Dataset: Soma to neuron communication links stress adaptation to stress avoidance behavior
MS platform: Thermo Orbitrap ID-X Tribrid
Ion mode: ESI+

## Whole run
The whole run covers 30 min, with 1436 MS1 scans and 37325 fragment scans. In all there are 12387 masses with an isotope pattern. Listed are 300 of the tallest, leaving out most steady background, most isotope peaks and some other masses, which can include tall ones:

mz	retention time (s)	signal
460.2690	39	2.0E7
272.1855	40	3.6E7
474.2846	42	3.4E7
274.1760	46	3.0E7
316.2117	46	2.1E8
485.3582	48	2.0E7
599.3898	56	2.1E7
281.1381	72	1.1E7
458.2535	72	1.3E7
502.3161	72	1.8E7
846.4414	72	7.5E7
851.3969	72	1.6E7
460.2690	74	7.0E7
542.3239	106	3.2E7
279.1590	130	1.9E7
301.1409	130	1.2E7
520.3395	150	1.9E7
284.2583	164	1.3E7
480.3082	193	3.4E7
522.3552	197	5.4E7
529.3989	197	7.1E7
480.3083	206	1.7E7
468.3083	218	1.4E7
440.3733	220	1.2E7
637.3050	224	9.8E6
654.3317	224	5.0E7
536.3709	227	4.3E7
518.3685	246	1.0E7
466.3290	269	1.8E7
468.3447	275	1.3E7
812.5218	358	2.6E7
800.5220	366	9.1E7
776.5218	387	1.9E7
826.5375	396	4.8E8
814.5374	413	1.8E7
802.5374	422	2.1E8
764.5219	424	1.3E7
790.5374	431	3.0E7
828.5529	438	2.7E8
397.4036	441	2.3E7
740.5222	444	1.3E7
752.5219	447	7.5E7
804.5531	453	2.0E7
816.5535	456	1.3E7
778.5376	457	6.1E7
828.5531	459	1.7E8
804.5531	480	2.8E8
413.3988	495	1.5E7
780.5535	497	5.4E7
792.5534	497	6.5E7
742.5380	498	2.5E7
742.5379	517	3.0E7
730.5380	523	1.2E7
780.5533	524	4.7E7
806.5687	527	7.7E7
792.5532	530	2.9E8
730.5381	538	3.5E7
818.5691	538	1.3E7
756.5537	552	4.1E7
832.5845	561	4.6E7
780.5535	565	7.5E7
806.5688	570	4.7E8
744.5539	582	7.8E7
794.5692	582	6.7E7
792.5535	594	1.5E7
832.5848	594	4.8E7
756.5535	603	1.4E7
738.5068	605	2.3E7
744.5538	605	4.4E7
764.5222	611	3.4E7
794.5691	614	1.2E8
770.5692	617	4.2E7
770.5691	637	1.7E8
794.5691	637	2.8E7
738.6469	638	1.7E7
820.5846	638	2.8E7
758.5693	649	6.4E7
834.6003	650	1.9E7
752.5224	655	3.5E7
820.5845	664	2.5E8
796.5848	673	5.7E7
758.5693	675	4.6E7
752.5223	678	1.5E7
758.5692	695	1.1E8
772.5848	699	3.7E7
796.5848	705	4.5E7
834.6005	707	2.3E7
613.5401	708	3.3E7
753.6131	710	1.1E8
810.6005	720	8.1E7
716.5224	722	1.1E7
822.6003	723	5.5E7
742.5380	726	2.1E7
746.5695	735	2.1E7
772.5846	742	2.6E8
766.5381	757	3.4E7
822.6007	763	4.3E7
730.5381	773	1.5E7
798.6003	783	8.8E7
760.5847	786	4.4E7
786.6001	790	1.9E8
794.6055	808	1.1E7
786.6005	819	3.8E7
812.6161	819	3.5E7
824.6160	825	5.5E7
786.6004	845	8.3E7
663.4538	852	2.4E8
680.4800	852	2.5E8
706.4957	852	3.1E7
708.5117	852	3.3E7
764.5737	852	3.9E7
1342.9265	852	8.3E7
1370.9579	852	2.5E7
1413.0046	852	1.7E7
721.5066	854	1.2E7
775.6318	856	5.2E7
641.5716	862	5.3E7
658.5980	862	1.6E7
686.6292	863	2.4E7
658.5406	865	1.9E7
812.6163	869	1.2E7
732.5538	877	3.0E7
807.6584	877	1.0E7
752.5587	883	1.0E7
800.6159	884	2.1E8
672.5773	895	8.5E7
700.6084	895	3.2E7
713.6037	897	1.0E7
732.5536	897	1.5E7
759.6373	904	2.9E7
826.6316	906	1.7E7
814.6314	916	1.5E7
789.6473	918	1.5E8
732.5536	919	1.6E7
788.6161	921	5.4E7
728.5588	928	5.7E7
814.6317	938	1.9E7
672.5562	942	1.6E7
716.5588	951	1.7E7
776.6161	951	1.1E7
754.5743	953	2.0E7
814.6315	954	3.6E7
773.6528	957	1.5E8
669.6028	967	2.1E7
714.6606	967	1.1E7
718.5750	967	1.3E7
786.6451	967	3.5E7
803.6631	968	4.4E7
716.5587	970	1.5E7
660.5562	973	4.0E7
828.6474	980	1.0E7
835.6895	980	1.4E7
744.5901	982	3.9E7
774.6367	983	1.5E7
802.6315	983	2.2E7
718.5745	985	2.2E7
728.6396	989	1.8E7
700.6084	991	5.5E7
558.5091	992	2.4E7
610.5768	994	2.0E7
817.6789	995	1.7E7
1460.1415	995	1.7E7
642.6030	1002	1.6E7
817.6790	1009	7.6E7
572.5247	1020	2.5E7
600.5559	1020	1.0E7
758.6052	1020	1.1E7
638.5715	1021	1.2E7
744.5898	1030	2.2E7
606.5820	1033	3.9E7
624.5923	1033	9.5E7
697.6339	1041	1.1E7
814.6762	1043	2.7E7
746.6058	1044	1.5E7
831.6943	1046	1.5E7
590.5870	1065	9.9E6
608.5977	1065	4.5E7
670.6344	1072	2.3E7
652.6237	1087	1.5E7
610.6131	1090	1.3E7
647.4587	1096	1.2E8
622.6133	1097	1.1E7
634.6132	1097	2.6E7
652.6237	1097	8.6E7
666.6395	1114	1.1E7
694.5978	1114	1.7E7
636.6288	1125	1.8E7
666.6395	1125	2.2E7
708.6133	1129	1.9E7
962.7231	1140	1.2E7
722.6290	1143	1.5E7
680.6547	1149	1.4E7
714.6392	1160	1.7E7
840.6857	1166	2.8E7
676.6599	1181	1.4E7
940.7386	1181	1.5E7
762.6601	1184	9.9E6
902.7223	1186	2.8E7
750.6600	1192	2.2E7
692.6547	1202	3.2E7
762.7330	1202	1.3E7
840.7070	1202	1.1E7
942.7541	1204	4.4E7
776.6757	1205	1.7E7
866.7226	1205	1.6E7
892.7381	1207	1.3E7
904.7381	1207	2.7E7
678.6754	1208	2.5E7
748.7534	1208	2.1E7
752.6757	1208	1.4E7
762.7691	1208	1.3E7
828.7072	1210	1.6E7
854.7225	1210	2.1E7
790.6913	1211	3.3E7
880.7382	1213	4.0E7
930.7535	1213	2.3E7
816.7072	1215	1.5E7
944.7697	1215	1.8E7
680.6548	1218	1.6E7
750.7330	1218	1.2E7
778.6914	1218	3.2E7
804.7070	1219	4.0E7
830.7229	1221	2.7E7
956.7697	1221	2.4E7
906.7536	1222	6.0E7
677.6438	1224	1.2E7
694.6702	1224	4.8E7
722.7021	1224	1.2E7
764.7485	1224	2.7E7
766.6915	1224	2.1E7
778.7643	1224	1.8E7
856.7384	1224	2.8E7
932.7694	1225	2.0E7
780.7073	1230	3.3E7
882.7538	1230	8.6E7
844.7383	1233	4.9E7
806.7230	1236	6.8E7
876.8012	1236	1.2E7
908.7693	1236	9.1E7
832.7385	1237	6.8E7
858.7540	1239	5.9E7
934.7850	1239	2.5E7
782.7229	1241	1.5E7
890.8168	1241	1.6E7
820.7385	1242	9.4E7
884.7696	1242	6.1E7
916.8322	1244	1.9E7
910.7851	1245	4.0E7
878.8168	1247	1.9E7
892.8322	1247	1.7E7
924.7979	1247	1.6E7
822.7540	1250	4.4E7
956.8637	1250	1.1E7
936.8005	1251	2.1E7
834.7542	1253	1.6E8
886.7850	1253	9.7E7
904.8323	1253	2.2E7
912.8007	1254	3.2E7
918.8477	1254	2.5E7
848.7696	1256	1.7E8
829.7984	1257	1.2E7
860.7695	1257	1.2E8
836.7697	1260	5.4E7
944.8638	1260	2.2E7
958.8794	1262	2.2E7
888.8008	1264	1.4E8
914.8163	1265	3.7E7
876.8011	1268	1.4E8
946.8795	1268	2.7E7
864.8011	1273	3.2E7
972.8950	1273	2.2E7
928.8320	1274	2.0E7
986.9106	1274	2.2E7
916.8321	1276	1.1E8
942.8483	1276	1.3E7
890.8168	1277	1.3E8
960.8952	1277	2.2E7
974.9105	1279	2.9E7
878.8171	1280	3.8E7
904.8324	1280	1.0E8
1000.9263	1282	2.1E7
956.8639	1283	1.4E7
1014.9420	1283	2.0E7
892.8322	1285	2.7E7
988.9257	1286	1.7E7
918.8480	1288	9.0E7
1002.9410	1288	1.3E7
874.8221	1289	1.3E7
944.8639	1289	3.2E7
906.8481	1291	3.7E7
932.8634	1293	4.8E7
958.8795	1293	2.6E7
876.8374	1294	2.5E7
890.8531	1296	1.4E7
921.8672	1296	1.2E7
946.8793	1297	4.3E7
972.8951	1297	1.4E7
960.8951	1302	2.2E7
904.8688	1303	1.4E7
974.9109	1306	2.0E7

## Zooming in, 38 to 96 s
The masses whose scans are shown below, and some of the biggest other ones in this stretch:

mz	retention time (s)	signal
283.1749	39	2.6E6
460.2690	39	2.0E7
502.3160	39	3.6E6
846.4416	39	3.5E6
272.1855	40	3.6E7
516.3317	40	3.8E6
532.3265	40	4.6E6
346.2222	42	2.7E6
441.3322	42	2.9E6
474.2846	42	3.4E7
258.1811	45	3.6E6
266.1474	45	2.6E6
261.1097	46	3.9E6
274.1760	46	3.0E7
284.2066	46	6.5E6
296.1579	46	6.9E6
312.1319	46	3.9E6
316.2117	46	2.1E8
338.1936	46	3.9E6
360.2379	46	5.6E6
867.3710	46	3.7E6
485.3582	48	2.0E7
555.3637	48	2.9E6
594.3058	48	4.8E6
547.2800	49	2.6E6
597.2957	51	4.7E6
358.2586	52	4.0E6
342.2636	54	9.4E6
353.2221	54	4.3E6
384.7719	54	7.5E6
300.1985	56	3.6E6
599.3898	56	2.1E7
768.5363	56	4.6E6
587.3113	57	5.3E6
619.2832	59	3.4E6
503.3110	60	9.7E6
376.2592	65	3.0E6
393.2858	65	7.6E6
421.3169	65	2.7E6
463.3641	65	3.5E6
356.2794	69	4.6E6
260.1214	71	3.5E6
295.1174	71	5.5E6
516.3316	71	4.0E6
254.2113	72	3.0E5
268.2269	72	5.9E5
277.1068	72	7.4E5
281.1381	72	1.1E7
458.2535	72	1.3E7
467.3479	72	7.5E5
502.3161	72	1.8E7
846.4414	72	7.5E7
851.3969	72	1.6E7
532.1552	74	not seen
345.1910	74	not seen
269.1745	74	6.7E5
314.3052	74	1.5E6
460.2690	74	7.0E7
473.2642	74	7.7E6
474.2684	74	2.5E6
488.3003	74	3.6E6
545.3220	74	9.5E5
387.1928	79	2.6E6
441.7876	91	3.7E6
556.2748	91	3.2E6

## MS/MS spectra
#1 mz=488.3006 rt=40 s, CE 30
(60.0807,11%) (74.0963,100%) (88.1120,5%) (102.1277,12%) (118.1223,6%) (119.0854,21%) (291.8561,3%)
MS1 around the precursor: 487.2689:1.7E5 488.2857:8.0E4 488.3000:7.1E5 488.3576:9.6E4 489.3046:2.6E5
Tentative composition C28H42NO6+. This scan alone may not settle the call. (p = 0.83)

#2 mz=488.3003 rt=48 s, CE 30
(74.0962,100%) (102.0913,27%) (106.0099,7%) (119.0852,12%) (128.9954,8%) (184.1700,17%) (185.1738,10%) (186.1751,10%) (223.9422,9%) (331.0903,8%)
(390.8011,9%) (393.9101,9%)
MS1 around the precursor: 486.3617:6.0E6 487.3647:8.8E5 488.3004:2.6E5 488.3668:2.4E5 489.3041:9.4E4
Tentative composition C28H42NO6+. This scan alone may not settle the call. (p = 0.83)

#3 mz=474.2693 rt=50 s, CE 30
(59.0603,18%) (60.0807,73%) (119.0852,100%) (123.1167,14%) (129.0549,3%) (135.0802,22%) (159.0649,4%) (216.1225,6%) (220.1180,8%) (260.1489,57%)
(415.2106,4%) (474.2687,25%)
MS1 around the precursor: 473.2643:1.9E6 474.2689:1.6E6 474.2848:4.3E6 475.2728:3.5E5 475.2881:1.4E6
Small ions: 135.0802 C9H11O+, 123.1167 C9H15+, 119.0852 C9H11+, 60.0807 C3H10N+. Formula candidates: C23H40NO9+, score 0.77. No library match. The spectrum may be mixed.

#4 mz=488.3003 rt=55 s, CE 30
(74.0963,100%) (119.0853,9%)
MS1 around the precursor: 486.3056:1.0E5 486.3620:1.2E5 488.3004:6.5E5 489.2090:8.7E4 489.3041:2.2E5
Tentative composition C28H42NO6+. This scan alone may not settle the call. (p = 0.83)

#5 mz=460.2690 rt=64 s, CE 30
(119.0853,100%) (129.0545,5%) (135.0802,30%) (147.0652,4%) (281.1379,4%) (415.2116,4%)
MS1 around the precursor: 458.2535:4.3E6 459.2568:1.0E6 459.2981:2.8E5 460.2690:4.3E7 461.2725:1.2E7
Precursor ion composition C26H38NO6+; no structure assigned.

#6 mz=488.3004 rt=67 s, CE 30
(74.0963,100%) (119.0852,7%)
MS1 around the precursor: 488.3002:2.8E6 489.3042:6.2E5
Tentative composition C28H42NO6+. This scan alone may not settle the call. (p = 0.79)

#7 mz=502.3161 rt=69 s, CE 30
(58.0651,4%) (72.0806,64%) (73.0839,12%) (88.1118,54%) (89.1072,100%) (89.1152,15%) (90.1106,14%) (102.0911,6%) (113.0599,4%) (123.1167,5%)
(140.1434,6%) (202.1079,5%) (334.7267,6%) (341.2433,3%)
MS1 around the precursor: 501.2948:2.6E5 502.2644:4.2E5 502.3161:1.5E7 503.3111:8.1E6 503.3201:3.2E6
Small ions: 140.1434 C9H18N+, 102.0911 C5H12NO+, 89.1072 C4H13N2+, 88.1118 C5H14N+, 72.0806 C4H10N+. No confident formula. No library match.

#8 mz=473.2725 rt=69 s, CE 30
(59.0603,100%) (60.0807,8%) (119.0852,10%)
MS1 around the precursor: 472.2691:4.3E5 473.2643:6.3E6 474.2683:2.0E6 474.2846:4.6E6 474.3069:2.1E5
C23H36F3N4O3+ fits the precursor's mass; [M+H]+ of C23H35F3N4O3. Structure not assigned.

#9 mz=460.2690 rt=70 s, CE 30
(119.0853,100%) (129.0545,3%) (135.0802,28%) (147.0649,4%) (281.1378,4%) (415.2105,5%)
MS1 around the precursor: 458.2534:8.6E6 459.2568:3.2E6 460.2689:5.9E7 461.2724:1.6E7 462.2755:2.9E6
The ion is best explained as C26H38NO6+.

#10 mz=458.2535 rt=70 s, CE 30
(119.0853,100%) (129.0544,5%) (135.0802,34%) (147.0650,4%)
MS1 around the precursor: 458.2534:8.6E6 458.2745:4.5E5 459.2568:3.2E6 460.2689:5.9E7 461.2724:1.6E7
Formula only (level 4): ion C26H36NO6+; adduct uncertain.

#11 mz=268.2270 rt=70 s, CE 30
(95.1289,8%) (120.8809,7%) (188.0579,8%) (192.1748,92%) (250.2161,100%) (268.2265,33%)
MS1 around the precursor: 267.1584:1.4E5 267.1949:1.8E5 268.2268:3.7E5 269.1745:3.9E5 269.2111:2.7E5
Assigned ions: 250.2161 C16H28NO+, 192.1748 C13H22N+. Ion formula C16H30NO2+; adduct and structure open. (p = 1.00)

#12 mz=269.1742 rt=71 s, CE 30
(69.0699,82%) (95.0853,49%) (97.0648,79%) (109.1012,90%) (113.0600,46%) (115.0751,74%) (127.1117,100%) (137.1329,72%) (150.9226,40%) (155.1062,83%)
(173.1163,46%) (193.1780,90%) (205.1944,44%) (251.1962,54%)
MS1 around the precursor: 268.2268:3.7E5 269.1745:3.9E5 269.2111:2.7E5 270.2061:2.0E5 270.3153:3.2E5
Neutral losses: C5H8O4 to 137.1329. Tentative composition C15H25O4+. This scan alone may not settle the call. (p = 0.83)

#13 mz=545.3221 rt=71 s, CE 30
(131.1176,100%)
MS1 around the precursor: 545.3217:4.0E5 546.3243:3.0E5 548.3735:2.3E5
Small ions: 131.1176 C6H15N2O+. No confident formula. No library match.

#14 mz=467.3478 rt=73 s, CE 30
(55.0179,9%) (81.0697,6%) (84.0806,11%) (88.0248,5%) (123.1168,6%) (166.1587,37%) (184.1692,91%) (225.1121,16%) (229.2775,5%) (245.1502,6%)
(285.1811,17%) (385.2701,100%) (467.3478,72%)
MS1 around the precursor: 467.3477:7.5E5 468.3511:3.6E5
Precursor ion composition C26H47N2O5+; no structure assigned.

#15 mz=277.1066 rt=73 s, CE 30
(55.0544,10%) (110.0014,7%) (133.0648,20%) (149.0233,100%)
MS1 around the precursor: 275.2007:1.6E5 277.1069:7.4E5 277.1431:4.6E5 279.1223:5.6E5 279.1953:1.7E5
Assigned ions: 149.0233 C8H5O3+, 133.0648 C9H9O+. Ion formula C15H17O5+; adduct and structure open. (p = 0.99) Likely class: Benzene and substituted derivatives.

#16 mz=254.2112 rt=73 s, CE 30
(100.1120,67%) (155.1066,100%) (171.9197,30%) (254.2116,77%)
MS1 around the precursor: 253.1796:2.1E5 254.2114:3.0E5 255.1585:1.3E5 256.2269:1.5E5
Ion formula C15H28NO2+; adduct and structure open. (p = 0.93)

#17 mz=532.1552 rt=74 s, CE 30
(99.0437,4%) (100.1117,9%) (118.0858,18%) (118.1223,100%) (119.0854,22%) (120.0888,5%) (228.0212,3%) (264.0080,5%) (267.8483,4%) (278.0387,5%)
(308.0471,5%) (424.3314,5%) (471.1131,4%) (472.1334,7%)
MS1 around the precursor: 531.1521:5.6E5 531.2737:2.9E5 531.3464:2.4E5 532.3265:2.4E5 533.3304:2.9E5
Small ions: 119.0854 C9H11+, 118.1223 C6H16NO+, 118.0858 C5H12NO2+, 100.1117 C6H14N+. No confident formula. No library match.

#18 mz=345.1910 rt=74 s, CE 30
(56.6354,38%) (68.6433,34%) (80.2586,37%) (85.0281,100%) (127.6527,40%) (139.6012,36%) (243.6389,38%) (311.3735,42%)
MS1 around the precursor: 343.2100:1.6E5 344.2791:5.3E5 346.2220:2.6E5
Tentative composition C17H29O7+. Another ion of the same compound would help confirm this. Much of the strong signal is not assigned to this ion.

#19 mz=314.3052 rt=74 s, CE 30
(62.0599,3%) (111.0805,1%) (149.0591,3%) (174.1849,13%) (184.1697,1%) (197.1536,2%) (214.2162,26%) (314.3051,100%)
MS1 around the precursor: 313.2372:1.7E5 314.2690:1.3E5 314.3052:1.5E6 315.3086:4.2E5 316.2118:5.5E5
Fragments: 214.2162 C13H28NO+, 184.1697 C11H22NO+, 174.1849 C10H24NO+, 111.0805 C7H11O+, 62.0599 C2H8NO+. Ion C19H40NO2+, likely [M+H]+ of C19H39NO2; structure open. (p = 0.97)

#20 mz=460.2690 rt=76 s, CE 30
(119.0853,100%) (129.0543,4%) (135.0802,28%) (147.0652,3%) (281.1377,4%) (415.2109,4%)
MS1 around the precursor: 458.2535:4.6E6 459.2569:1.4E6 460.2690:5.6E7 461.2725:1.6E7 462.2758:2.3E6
Assigned product ions: 135.0802 C9H11O+, 119.0853 C9H11+. Formula only (level 4): ion C26H38NO6+; adduct uncertain.

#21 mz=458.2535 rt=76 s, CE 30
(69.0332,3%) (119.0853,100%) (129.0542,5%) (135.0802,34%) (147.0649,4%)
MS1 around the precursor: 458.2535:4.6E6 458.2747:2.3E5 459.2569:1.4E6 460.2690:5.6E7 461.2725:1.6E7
Precursor ion composition C26H36NO6+; no structure assigned.

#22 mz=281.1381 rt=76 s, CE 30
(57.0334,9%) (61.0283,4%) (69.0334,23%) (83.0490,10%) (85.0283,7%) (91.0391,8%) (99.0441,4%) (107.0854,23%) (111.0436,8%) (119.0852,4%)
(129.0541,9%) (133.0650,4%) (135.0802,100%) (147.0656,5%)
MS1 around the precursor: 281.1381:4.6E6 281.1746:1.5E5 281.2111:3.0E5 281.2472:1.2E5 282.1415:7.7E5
Ion formula C15H21O5+; adduct and structure open. (p = 1.00).
Structure candidates for C15H22O6 [M+H-H2O]+, most likely first:
Cc1ccc(C2OC(CO)C(O)C(C(O)CO)O2)cc1C, p=27%
Cc1ccc(C2OCC(O)C(C(O)C(O)CO)O2)cc1C, p=9%
Cc1ccc(C2OCC(O)C(C(O)C(O)CO)O2)c(C)c1, p=7%
other, p=57%

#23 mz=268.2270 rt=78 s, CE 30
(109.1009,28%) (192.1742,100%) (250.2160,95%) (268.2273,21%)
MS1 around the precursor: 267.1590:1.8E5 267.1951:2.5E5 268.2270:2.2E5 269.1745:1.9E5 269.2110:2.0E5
Ion formula C16H30NO2+; adduct and structure open. (p = 1.00)

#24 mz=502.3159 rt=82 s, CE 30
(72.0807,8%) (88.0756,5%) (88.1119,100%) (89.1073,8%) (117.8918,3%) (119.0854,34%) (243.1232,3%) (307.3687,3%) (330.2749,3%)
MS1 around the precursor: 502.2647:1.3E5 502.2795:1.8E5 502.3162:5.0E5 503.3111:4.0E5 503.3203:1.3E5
Small ions: 119.0854 C9H11+, 89.1073 C4H13N2+, 88.1119 C5H14N+, 72.0807 C4H10N+. No confident formula. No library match.

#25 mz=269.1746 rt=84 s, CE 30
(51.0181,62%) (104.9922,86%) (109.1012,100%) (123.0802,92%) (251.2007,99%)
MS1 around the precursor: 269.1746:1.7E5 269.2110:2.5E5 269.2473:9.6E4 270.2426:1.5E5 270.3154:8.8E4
Assigned ions: 123.0802 C8H11O+, 109.1012 C8H13+. Tentative composition C15H25O4+. The spectrum may be mixed.

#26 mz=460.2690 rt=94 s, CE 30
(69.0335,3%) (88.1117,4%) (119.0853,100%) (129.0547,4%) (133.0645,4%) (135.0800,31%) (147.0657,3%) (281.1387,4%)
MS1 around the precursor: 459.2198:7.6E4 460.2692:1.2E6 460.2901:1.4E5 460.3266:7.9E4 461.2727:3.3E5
Tentative composition C26H38NO6+. This scan alone may not settle the call. (p = 0.71)

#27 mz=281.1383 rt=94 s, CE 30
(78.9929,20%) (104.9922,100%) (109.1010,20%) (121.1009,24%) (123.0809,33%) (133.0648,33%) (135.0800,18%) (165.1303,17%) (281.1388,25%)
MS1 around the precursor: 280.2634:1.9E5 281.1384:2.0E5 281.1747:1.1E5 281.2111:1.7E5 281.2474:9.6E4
Tentative composition C15H21O5+. The spectrum may be mixed.

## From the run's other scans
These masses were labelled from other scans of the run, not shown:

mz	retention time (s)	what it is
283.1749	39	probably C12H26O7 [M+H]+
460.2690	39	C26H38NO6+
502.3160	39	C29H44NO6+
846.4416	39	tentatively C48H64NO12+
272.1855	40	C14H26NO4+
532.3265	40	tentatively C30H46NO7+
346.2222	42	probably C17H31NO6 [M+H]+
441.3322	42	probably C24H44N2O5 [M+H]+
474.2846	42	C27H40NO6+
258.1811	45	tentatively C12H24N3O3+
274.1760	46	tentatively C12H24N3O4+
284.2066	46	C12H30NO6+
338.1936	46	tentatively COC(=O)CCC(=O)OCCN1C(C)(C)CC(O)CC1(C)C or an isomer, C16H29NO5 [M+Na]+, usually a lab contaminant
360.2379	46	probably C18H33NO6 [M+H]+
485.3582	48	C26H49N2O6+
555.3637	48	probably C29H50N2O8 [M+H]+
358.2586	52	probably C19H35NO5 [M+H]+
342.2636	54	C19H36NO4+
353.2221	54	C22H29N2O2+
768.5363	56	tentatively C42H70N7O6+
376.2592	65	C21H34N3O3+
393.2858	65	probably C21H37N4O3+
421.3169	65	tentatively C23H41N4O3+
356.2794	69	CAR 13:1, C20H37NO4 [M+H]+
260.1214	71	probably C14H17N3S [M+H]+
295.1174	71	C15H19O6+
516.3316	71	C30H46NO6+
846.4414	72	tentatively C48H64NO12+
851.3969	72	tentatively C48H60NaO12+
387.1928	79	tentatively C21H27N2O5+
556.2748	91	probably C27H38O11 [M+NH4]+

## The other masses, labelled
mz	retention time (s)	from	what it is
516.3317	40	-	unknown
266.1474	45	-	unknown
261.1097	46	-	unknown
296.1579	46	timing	probably [M+Na]+ of the molecule that gives 274.1760 (tentatively C12H23N3O4)
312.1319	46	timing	probably [M+K]+ of the molecule that gives 274.1760 (tentatively C12H23N3O4)
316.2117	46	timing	probably [M+H]+ of the molecule that gives 338.1936 (tentatively COC(=O)CCC(=O)OCCN1C(C)(C)CC(O)CC1(C)C or an isomer), usually a lab contaminant
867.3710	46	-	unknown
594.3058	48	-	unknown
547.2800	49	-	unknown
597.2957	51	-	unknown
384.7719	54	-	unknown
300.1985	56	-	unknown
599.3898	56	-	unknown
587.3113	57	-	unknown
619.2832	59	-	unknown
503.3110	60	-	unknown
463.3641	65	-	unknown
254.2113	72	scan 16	C15H28NO2+
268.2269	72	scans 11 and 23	C16H30NO2+
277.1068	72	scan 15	C15H17O5+
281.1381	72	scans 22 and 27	C15H21O5+
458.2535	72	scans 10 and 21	C26H36NO6+
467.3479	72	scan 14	C26H47N2O5+
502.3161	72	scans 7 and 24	unknown
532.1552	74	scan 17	unknown
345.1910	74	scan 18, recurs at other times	tentatively C17H29O7+ (the spectrum may be mixed) (not in the survey scan, so doubtful) (perhaps background, or a peak's tail)
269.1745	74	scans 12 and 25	tentatively C15H25O4+
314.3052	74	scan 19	probably C19H39NO2 [M+H]+
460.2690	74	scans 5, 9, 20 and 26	C26H38NO6+
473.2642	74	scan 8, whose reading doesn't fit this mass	unknown
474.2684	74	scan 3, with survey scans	probably an isotope peak of 473.2642
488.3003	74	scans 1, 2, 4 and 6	tentatively C28H42NO6+
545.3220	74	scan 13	unknown
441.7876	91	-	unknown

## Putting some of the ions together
- At 46 s, 2 masses probably come from one molecule, tentatively COC(=O)CCC(=O)OCCN1C(C)(C)CC(O)CC1(C)C or an isomer (C16H29NO5), usually a lab contaminant: 338.1936 [M+Na]+ and 316.2117 [M+H]+.
- At 46 s, 3 masses probably come from one molecule, C12H23N3O4: 274.1760 [M+H]+, 296.1579 [M+Na]+ and 312.1319 [M+K]+.